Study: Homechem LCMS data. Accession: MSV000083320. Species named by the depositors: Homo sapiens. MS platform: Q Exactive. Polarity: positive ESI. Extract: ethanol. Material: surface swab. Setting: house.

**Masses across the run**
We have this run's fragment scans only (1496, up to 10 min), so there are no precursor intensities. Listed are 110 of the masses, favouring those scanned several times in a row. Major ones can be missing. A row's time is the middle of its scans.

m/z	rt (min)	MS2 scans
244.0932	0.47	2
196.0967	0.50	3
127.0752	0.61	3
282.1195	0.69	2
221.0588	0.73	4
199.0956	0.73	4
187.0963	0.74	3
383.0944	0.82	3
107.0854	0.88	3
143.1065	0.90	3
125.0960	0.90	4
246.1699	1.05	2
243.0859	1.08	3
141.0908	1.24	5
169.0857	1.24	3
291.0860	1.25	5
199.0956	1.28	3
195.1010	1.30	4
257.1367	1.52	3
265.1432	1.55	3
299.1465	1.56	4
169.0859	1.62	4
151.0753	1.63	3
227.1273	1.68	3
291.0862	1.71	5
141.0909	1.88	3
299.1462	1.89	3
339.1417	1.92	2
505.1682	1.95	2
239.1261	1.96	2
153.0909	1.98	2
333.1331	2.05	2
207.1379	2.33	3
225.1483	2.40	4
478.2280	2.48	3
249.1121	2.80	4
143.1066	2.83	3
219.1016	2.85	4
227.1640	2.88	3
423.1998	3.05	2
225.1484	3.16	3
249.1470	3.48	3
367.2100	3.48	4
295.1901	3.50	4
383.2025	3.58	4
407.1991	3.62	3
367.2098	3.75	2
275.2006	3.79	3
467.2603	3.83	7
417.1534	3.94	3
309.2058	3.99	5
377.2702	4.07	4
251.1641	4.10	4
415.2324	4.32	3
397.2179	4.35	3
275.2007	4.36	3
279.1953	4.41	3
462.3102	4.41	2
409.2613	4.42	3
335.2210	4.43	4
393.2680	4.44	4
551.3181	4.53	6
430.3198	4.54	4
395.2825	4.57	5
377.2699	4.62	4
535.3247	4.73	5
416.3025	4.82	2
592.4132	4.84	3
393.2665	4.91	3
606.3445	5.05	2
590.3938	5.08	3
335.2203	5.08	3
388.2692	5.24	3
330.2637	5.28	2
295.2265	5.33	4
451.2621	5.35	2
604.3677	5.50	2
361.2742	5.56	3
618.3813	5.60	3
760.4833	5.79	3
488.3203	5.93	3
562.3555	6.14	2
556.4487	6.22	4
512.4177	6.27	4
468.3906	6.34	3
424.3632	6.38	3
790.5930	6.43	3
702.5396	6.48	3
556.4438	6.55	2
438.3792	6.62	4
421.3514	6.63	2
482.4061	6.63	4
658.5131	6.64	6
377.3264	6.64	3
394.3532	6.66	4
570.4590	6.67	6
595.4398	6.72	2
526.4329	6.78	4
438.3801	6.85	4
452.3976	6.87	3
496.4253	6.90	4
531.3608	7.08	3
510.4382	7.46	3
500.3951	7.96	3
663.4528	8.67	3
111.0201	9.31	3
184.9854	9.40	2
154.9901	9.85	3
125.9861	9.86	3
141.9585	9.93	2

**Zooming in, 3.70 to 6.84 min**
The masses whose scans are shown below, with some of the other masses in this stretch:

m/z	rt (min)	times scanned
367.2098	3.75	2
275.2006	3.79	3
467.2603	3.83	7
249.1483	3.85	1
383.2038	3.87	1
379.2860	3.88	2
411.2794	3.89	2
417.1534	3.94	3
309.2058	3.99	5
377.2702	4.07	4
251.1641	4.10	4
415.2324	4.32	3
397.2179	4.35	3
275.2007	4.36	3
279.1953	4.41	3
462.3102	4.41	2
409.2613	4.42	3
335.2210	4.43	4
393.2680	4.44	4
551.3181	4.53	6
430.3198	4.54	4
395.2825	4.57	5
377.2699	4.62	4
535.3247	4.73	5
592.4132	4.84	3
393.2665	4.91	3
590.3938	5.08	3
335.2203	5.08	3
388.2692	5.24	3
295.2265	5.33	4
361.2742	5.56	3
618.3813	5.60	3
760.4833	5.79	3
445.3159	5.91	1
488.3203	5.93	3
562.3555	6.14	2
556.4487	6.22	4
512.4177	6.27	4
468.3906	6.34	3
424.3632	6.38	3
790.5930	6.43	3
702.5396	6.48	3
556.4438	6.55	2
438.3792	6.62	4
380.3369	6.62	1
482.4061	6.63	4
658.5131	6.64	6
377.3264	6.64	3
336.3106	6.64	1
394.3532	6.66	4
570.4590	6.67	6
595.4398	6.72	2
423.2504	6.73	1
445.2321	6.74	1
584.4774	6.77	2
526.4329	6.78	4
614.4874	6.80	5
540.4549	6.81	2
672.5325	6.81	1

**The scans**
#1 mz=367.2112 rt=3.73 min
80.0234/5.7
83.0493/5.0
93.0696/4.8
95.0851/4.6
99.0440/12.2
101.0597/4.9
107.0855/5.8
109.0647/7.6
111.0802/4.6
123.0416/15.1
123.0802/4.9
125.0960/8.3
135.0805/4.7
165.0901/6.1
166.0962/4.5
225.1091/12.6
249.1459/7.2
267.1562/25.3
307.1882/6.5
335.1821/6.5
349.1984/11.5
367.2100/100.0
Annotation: The ion is C20H31O6+. This scan alone may not settle the call.
Peaks:
- 83.0493: C5H7O+
- 93.0696: C7H9+
- 95.0851: C7H11+
- 99.0440: C5H7O2+
- 101.0597: C5H9O2+
- 107.0855: C8H11+
- 109.0647: C7H9O+
- 111.0802: C7H11O+
- 123.0802: C8H11O+
- 135.0805: C9H11O+
- 165.0901: C10H13O2+
- 367.2100: precursor

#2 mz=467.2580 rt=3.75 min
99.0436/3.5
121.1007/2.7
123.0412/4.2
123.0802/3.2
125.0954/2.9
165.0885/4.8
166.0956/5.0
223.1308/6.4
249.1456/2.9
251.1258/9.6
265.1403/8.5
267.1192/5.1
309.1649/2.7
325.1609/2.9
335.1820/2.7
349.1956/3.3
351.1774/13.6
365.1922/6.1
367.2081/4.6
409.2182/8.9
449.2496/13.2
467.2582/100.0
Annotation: By mass alone: 123.0802 C8H11O+, 121.1007 C9H13+, 99.0436 C5H7O2+. Formula: undetermined. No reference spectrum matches.

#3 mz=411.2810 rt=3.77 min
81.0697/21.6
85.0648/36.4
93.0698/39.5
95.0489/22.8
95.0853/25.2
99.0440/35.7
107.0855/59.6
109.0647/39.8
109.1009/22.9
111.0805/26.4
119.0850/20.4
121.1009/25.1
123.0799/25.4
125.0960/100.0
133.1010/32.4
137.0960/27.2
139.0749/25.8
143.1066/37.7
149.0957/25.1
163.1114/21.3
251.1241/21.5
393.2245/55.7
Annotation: By mass alone: 163.1114 C11H15O+, 149.0957 C10H13O+, 143.1066 C8H15O2+, 137.0960 C9H13O+, 133.1010 C10H13+, 123.0799 C8H11O+, 121.1009 C9H13+, 119.0850 C9H11+, 111.0805 C7H11O+, 109.1009 C8H13+, 109.0647 C7H9O+, 107.0855 C8H11+, 99.0440 C5H7O2+, 95.0853 C7H11+, 95.0489 C6H7O+, 93.0698 C7H9+, 85.0648 C5H9O+, 81.0697 C6H9+. Formula: undetermined. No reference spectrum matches.

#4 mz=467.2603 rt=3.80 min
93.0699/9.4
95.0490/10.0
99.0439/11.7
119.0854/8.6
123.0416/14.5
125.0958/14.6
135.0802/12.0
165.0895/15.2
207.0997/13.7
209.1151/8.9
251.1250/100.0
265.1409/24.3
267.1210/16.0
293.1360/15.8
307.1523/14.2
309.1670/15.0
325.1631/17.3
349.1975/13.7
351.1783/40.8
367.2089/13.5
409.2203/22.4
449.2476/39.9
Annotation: By mass alone: 135.0802 C9H11O+, 119.0854 C9H11+, 99.0439 C5H7O2+, 95.0490 C6H7O+, 93.0699 C7H9+. Formula: undetermined. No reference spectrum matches.

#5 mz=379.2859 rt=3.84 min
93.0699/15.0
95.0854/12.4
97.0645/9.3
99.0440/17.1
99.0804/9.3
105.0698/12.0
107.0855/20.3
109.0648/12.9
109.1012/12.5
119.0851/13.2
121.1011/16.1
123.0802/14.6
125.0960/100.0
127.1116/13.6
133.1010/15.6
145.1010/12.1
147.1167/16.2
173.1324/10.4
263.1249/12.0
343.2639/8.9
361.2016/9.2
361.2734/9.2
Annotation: Ion C23H39O4+; neutral C23H38O4, RDBE 5; structure open.
Peaks:
- 93.0699: C7H9+
- 95.0854: C7H11+
- 97.0645: C6H9O+
- 99.0440: C5H7O2+
- 99.0804: C6H11O+
- 105.0698: C8H9+
- 107.0855: C8H11+
- 109.0648: C7H9O+
- 109.1012: C8H13+
- 119.0851: C9H11+
- 121.1011: C9H13+
- 123.0802: C8H11O+
- 127.1116: C8H15O+
- 133.1010: C10H13+
- 145.1010: C11H13+
- 147.1167: C11H15+
- 173.1324: C13H17+
- 343.2639: C23H35O2+
- 361.2734: C23H37O3+

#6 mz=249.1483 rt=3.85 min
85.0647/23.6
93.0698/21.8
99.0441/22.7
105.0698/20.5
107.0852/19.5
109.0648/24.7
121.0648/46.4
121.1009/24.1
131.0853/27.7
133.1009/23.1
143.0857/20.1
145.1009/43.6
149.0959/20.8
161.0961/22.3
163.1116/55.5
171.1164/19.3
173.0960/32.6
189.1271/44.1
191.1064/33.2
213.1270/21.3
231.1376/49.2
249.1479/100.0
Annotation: The ion is C15H21O3+. This scan alone may not settle the call.
Peaks:
- 85.0647: C5H9O+
- 93.0698: C7H9+
- 99.0441: C5H7O2+
- 105.0698: C8H9+
- 107.0852: C8H11+
- 109.0648: C7H9O+
- 121.0648: C8H9O+
- 121.1009: C9H13+
- 131.0853: C10H11+
- 133.1009: C10H13+
- 143.0857: C11H11+
- 145.1009: C11H13+
- 149.0959: C10H13O+
- 161.0961: C11H13O+
- 163.1116: C11H15O+
- 171.1164: C13H15+
- 173.0960: C12H13O+
- 189.1271: C13H17O+
- 191.1064: C12H15O2+
- 213.1270: C15H17O+
- 231.1376: C15H19O2+
- 249.1479: precursor

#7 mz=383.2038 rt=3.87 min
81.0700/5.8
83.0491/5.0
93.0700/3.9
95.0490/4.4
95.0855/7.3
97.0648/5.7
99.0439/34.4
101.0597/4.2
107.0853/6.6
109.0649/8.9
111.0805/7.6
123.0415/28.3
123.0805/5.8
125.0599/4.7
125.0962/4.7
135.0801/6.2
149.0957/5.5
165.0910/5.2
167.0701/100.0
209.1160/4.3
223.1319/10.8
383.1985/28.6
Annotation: Tentative composition C18H32NaO7+. This ion alone may not settle the call.
Peaks:
- 81.0700: C6H9+
- 83.0491: C5H7O+
- 95.0490: C6H7O+
- 95.0855: C7H11+
- 97.0648: C6H9O+
- 99.0439: C5H7O2+
- 101.0597: C5H9O2+
- 107.0853: C8H11+
- 109.0649: C7H9O+
- 111.0805: C7H11O+
- 123.0415: C5H8NaO2+
- 123.0805: C8H11O+
- 125.0599: C7H9O2+
- 135.0801: C9H11O+
- 149.0957: C10H13O+
- 165.0910: C10H13O2+
- 167.0701: C9H11O3+
- 223.1319: C13H19O3+

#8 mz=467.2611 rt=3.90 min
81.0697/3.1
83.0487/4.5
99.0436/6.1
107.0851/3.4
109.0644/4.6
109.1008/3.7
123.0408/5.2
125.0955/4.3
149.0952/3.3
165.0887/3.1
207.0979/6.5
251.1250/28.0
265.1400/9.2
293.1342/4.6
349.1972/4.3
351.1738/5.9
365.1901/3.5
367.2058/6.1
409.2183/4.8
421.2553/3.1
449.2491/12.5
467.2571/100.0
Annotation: Precursor loses CH2O2 to 421.2553. By mass alone: 109.1008 C8H13+, 109.0644 C7H9O+, 107.0851 C8H11+, 99.0436 C5H7O2+, 83.0487 C5H7O+, 81.0697 C6H9+. Formula: undetermined. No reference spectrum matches.

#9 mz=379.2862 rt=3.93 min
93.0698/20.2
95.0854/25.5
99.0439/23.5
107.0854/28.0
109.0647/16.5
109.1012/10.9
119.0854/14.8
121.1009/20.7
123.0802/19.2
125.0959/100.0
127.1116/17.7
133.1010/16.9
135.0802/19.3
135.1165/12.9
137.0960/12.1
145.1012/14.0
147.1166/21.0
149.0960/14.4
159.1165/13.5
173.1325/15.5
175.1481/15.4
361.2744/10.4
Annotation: Precursor loses H2O to 361.2744. Tentative formulas, best first: C20H43O4S+ 0.76. If right, neutral C20H42O4S, [M+H]+. If C20H43O4S+: peaks explained: 175.1481 C13H19+, 173.1325 C13H17+, 159.1165 C12H15+, 149.0960 C10H13O+, 147.1166 C11H15+, 145.1012 C11H13+, 137.0960 C9H13O+, 135.1165 C10H15+, 135.0802 C9H11O+, 133.1010 C10H13+, 127.1116 C8H15O+, 123.0802 C8H11O+, 121.1009 C9H13+, 119.0854 C9H11+, 109.1012 C8H13+, 109.0647 C7H9O+, 107.0854 C8H11+, 99.0439 C5H7O2+, 95.0854 C7H11+, 93.0698 C7H9+. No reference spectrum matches.

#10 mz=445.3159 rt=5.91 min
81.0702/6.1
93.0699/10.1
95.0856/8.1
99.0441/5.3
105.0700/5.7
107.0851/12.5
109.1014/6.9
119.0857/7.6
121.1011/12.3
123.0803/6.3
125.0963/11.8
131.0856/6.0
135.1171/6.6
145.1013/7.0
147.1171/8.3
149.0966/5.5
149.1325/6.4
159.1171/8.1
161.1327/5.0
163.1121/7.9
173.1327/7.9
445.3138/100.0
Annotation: Tentative composition C24H45O7+. This ion alone may not settle the call.
Peaks:
- 81.0702: C6H9+
- 93.0699: C7H9+
- 95.0856: C7H11+
- 99.0441: C5H7O2+
- 105.0700: C8H9+
- 107.0851: C8H11+
- 109.1014: C8H13+
- 119.0857: C9H11+
- 121.1011: C9H13+
- 123.0803: C8H11O+
- 131.0856: C10H11+
- 135.1171: C10H15+
- 145.1013: C11H13+
- 147.1171: C11H15+
- 149.0966: C10H13O+
- 149.1325: C11H17+
- 159.1171: C12H15+
- 161.1327: C12H17+
- 163.1121: C11H15O+
- 173.1327: C13H17+
- 445.3138: precursor

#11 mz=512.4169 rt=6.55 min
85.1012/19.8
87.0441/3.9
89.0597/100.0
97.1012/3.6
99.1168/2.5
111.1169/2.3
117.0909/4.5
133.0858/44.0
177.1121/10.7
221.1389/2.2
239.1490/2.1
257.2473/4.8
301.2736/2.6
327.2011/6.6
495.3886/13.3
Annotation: [M+NH4]+ of C26H54O8; probably Dodecylheptaglycol, CCCCCCCCCCCCOCCOCCOCCOCCOCCOCCOCCO or a near isomer.
Peaks:
- 85.1012: C6H13+
- 89.0597: C4H9O2+
- 117.0909: C6H13O2+
- 133.0858: C6H13O3+
- 177.1121: C8H17O4+
- 257.2473: C16H33O2+
- 327.2011: C14H31O8+
- 495.3886: C26H55O8+

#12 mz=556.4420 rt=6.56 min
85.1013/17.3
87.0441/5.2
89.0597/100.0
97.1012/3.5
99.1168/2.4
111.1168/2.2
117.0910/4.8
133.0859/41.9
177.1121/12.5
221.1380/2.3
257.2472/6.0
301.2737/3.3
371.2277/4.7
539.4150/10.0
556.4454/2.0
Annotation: [M+NH4]+ of C28H58O9; a weak lead is Octaethylene glycol monododecyl ether, CCCCCCCCCCCCOCCOCCOCCOCCOCCOCCOCCOCCO or something close to it. Likely class: Organooxygen compounds.
Peaks:
- 85.1013: C6H13+
- 87.0441: C4H7O2+
- 89.0597: C4H9O2+
- 117.0910: C6H13O2+
- 133.0859: C6H13O3+
- 177.1121: C8H17O4+
- 257.2472: C16H33O2+
- 371.2277: C16H35O9+
- 539.4150: C28H59O9+
- 556.4454: precursor

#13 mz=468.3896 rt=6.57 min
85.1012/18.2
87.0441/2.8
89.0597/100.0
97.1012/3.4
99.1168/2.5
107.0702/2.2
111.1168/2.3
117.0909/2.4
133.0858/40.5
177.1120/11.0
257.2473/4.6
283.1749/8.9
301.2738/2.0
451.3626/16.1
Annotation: C24H54NO7+; most likely C24H50O7 as [M+NH4]+. No structure assigned. Likely class: Organooxygen compounds.
Peaks:
- 85.1012: C6H13+
- 257.2473: C16H33O2+
- 283.1749: C12H27O7+
- 451.3626: C24H51O7+
Structure candidates for C24H50O7 [M+NH4]+, most likely first:
- Hexaethylene glycol monododecyl ether, CCCCCCCCCCCCOCCOCCOCCOCCOCCOCCO: 0.38
- CCCCCCCCCCC(C)OCCOCCOCCOCCOCCOCCO (in silico): 0.05
- none of these: 0.57

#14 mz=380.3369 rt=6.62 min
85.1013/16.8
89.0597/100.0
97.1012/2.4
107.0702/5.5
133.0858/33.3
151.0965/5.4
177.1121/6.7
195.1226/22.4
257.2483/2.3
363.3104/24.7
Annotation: [M+NH4]+ of C20H42O5; probably 3,6,9,12-Tetraoxatetracosan-1-ol, CCCCCCCCCCCCOCCOCCOCCOCCO or a near isomer.
Peaks:
- 85.1013: C6H13+
- 107.0702: C4H11O3+
- 151.0965: C6H15O4+
- 195.1226: C8H19O5+
- 363.3104: C20H43O5+

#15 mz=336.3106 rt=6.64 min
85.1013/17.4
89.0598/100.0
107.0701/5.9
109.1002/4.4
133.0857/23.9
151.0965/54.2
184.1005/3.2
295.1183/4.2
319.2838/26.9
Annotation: [M+NH4]+ of C18H38O4; probably Triethylene Glycol Monododecyl Ether, CCCCCCCCCCCCOCCOCCOCCO or a near isomer. Likely class: Organooxygen compounds.
Peaks:
- 85.1013: C6H13+
- 107.0701: C4H11O3+
- 109.1002: C8H13+
- 151.0965: C6H15O4+
- 319.2838: C18H39O4+

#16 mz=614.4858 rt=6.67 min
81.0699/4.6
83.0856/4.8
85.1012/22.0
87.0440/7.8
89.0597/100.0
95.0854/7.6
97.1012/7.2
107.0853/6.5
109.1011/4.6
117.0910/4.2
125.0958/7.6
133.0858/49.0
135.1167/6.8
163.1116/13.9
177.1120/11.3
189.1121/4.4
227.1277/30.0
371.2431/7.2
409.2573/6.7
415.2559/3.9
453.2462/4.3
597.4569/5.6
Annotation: C31H68NO10+; most likely C31H64O10 as [M+NH4]+. No structure assigned. This scan alone may not settle the call.
Peaks:
- 81.0699: C6H9+
- 83.0856: C6H11+
- 85.1012: C6H13+
- 87.0440: C4H7O2+
- 89.0597: C4H9O2+
- 95.0854: C7H11+
- 97.1012: C7H13+
- 107.0853: C8H11+
- 109.1011: C8H13+
- 117.0910: C6H13O2+
- 133.0858: C6H13O3+
- 135.1167: C10H15+
- 163.1116: C11H15O+
- 177.1120: C8H17O4+
- 189.1121: C9H17O4+
- 227.1277: C12H19O4+
- 597.4569: C31H65O10+

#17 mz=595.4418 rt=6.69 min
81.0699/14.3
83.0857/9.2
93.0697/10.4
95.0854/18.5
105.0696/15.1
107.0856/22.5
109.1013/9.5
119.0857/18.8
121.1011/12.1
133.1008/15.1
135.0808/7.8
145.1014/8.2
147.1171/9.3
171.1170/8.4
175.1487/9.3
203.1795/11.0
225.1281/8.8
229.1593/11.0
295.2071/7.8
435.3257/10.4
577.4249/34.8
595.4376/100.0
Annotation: By mass alone: 171.1170 C13H15+, 147.1171 C11H15+, 145.1014 C11H13+, 135.0808 C9H11O+, 133.1008 C10H13+, 121.1011 C9H13+, 119.0857 C9H11+, 109.1013 C8H13+, 107.0856 C8H11+, 105.0696 C8H9+, 95.0854 C7H11+, 93.0697 C7H9+, 83.0857 C6H11+, 81.0699 C6H9+. Formula: undetermined. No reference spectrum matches.

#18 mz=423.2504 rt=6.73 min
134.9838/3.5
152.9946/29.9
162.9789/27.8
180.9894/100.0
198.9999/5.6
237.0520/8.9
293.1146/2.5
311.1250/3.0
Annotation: Tentatively dibutyl 2-dibutoxyphosphorylbutanedioate, CCCCOC(=O)CC(C(=O)OCCCC)P(=O)(OCCCC)OCCCC (C20H39O7P, [M+H]+).
Peaks:
- 152.9946: C3H6O5P+
- 162.9789: C4H4O5P+
- 180.9894: C4H6O6P+
- 198.9999: C4H8O7P+
- 237.0520: C8H14O6P+
Structure candidates for C20H39O7P [M+H]+, most likely first:
- dibutyl 2-dibutoxyphosphorylbutanedioate, CCCCOC(=O)CC(C(=O)OCCCC)P(=O)(OCCCC)OCCCC: 0.63
- none of these: 0.37

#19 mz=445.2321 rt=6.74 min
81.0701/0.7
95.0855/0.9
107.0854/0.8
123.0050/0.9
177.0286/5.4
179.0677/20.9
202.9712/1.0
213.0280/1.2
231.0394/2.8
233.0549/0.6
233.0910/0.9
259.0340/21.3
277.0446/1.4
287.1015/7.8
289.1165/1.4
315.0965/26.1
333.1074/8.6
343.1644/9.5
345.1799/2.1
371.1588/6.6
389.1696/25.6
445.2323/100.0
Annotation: Appears at about the same time as scan 18, and the two masses fit one molecule, C20H39O7P, as [M+H]+ there and [M+Na]+ here. Tentatively dibutyl 2-dibutoxyphosphorylbutanedioate, CCCCOC(=O)CC(C(=O)OCCCC)P(=O)(OCCCC)OCCCC (C20H39O7P, [M+Na]+). Likely class: Organic phosphonic acids and derivatives.
Peaks:
- 177.0286: C4H11NaO4P+
- 179.0677: C8H12NaO3+
- 213.0280: C7H11NaO4P+
- 231.0394: C7H13NaO5P+
- 259.0340: C8H13NaO6P+
- 277.0446: C8H15NaO7P+
- 287.1015: C11H21NaO5P+
- 289.1165: C11H23NaO5P+
- 315.0965: C12H21NaO6P+
- 333.1074: C12H23NaO7P+
- 343.1644: C15H29NaO5P+
- 345.1799: C15H31NaO5P+
- 371.1588: C16H29NaO6P+
- 389.1696: C16H31NaO7P+
- 445.2323: precursor
Structure candidates for C20H39O7P [M+Na]+, most likely first:
- dibutyl 2-dibutoxyphosphorylbutanedioate, CCCCOC(=O)CC(C(=O)OCCCC)P(=O)(OCCCC)OCCCC: 0.54
- CC(C)COC(=O)CC(C(=O)OCC(C)C)P(=O)(OCC(C)C)OCC(C)C (in silico): 0.06
- none of these: 0.40

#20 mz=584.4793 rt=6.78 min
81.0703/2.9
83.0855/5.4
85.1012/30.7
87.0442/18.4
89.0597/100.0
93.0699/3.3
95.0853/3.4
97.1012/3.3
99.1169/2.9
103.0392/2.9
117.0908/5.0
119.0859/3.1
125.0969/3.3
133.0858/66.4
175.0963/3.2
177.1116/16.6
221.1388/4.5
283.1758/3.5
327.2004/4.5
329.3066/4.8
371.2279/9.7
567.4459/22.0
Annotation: By mass alone: 133.0858 C6H13O3+, 117.0908 C6H13O2+, 89.0597 C4H9O2+, 87.0442 C4H7O2+, 85.1012 C6H13+, 83.0855 C6H11+. Often a marker: 133.0858 (polyethylene glycol unit), 89.0597 (polyethylene glycol unit); isomers are possible. Formula: undetermined. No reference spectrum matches.

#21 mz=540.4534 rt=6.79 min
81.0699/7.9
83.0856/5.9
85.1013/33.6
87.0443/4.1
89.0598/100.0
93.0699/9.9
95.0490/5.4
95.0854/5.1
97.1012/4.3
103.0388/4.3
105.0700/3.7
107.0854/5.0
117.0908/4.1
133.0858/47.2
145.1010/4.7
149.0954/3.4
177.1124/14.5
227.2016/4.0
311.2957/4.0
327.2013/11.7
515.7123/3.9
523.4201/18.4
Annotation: By mass alone: 133.0858 C6H13O3+, 107.0854 C8H11+, 95.0854 C7H11+, 95.0490 C6H7O+, 93.0699 C7H9+, 89.0598 C4H9O2+, 85.1013 C6H13+, 83.0856 C6H11+, 81.0699 C6H9+. Often a marker: 133.0858 (polyethylene glycol unit), 89.0598 (polyethylene glycol unit); isomers are possible. Formula: undetermined. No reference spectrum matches.

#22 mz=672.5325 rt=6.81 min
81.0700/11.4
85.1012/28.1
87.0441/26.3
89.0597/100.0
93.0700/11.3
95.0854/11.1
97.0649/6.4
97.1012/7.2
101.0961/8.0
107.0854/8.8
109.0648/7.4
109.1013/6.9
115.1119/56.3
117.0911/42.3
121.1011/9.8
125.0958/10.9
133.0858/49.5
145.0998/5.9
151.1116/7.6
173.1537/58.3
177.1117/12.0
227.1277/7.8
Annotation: By mass alone: 173.1537 C10H21O2+, 151.1116 C10H15O+, 133.0858 C6H13O3+, 121.1011 C9H13+, 117.0911 C6H13O2+, 115.1119 C7H15O+, 109.1013 C8H13+, 109.0648 C7H9O+, 107.0854 C8H11+, 101.0961 C6H13O+, 97.1012 C7H13+, 97.0649 C6H9O+, 95.0854 C7H11+, 93.0700 C7H9+, 89.0597 C4H9O2+, 87.0441 C4H7O2+, 85.1012 C6H13+, 81.0700 C6H9+. Often a marker: 133.0858 (polyethylene glycol unit), 89.0597 (polyethylene glycol unit); isomers are possible. Formula: undetermined. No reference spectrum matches.

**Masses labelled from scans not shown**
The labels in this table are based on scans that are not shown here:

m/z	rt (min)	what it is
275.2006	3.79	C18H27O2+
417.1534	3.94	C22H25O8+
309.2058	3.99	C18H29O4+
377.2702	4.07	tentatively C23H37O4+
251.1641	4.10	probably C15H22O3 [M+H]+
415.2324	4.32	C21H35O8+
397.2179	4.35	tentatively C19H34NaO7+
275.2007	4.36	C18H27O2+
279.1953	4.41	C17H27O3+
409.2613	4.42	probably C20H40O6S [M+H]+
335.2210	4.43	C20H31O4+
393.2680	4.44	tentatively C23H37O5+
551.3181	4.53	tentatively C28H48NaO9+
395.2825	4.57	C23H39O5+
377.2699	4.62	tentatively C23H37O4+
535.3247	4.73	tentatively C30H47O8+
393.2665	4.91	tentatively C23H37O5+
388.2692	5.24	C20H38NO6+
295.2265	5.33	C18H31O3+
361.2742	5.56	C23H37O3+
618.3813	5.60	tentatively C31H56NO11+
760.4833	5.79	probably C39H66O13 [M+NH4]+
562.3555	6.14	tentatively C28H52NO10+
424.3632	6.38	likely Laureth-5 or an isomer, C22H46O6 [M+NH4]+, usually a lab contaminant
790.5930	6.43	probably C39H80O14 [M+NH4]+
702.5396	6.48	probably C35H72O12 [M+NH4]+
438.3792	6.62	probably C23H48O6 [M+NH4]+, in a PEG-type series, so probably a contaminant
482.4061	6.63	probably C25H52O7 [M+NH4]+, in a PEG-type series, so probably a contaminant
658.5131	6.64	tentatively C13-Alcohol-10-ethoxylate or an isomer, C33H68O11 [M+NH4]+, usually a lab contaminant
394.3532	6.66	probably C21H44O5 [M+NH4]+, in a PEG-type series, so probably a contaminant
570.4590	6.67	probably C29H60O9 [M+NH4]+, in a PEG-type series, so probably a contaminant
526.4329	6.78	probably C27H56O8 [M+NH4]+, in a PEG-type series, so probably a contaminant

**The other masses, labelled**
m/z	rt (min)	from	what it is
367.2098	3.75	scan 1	probably C20H31O6+
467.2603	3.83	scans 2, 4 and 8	unknown
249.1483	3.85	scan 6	probably C15H21O3+
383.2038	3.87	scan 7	tentatively C18H32NaO7+
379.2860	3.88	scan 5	C23H39O4+
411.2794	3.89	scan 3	unknown
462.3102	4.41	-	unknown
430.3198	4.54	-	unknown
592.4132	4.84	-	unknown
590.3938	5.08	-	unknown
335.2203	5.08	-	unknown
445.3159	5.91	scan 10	tentatively C24H45O7+
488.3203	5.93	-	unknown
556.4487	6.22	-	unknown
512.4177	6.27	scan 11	likely Dodecylheptaglycol or an isomer, C26H54O8 [M+NH4]+, usually a lab contaminant
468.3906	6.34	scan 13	probably C24H50O7 [M+NH4]+, in a PEG-type series, so probably a contaminant
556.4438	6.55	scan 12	tentatively Octaethylene glycol monododecyl ether or an isomer, C28H58O9 [M+NH4]+, usually a lab contaminant
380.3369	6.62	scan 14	likely 3,6,9,12-Tetraoxatetracosan-1-ol or an isomer, C20H42O5 [M+NH4]+, usually a lab contaminant
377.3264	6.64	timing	probably [M+H]+ of the molecule that gives 394.3532 (C21H44O5), in a PEG-type series, so probably a contaminant
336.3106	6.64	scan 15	likely Triethylene Glycol Monododecyl Ether or an isomer, C18H38O4 [M+NH4]+, usually a lab contaminant
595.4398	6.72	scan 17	unknown
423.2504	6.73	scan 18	tentatively dibutyl 2-dibutoxyphosphorylbutanedioate, C20H39O7P [M+H]+, usually a lab contaminant
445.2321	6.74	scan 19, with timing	probably [M+Na]+ of the molecule that gives 423.2504 (tentatively dibutyl 2-dibutoxyphosphorylbutanedioate), usually a lab contaminant
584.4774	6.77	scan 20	unknown
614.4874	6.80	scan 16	probably C31H64O10 [M+NH4]+
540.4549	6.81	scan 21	unknown
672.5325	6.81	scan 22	unknown

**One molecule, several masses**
- At 6.66 min, 2 masses probably come from one molecule, C21H44O5, in a PEG-type series, so probably a contaminant: 394.3532 [M+NH4]+ and 377.3264 [M+H]+.
- At 6.73 min, 2 masses probably come from one molecule, tentatively dibutyl 2-dibutoxyphosphorylbutanedioate (C20H39O7P), usually a lab contaminant: 423.2504 [M+H]+ and 445.2321 [M+Na]+.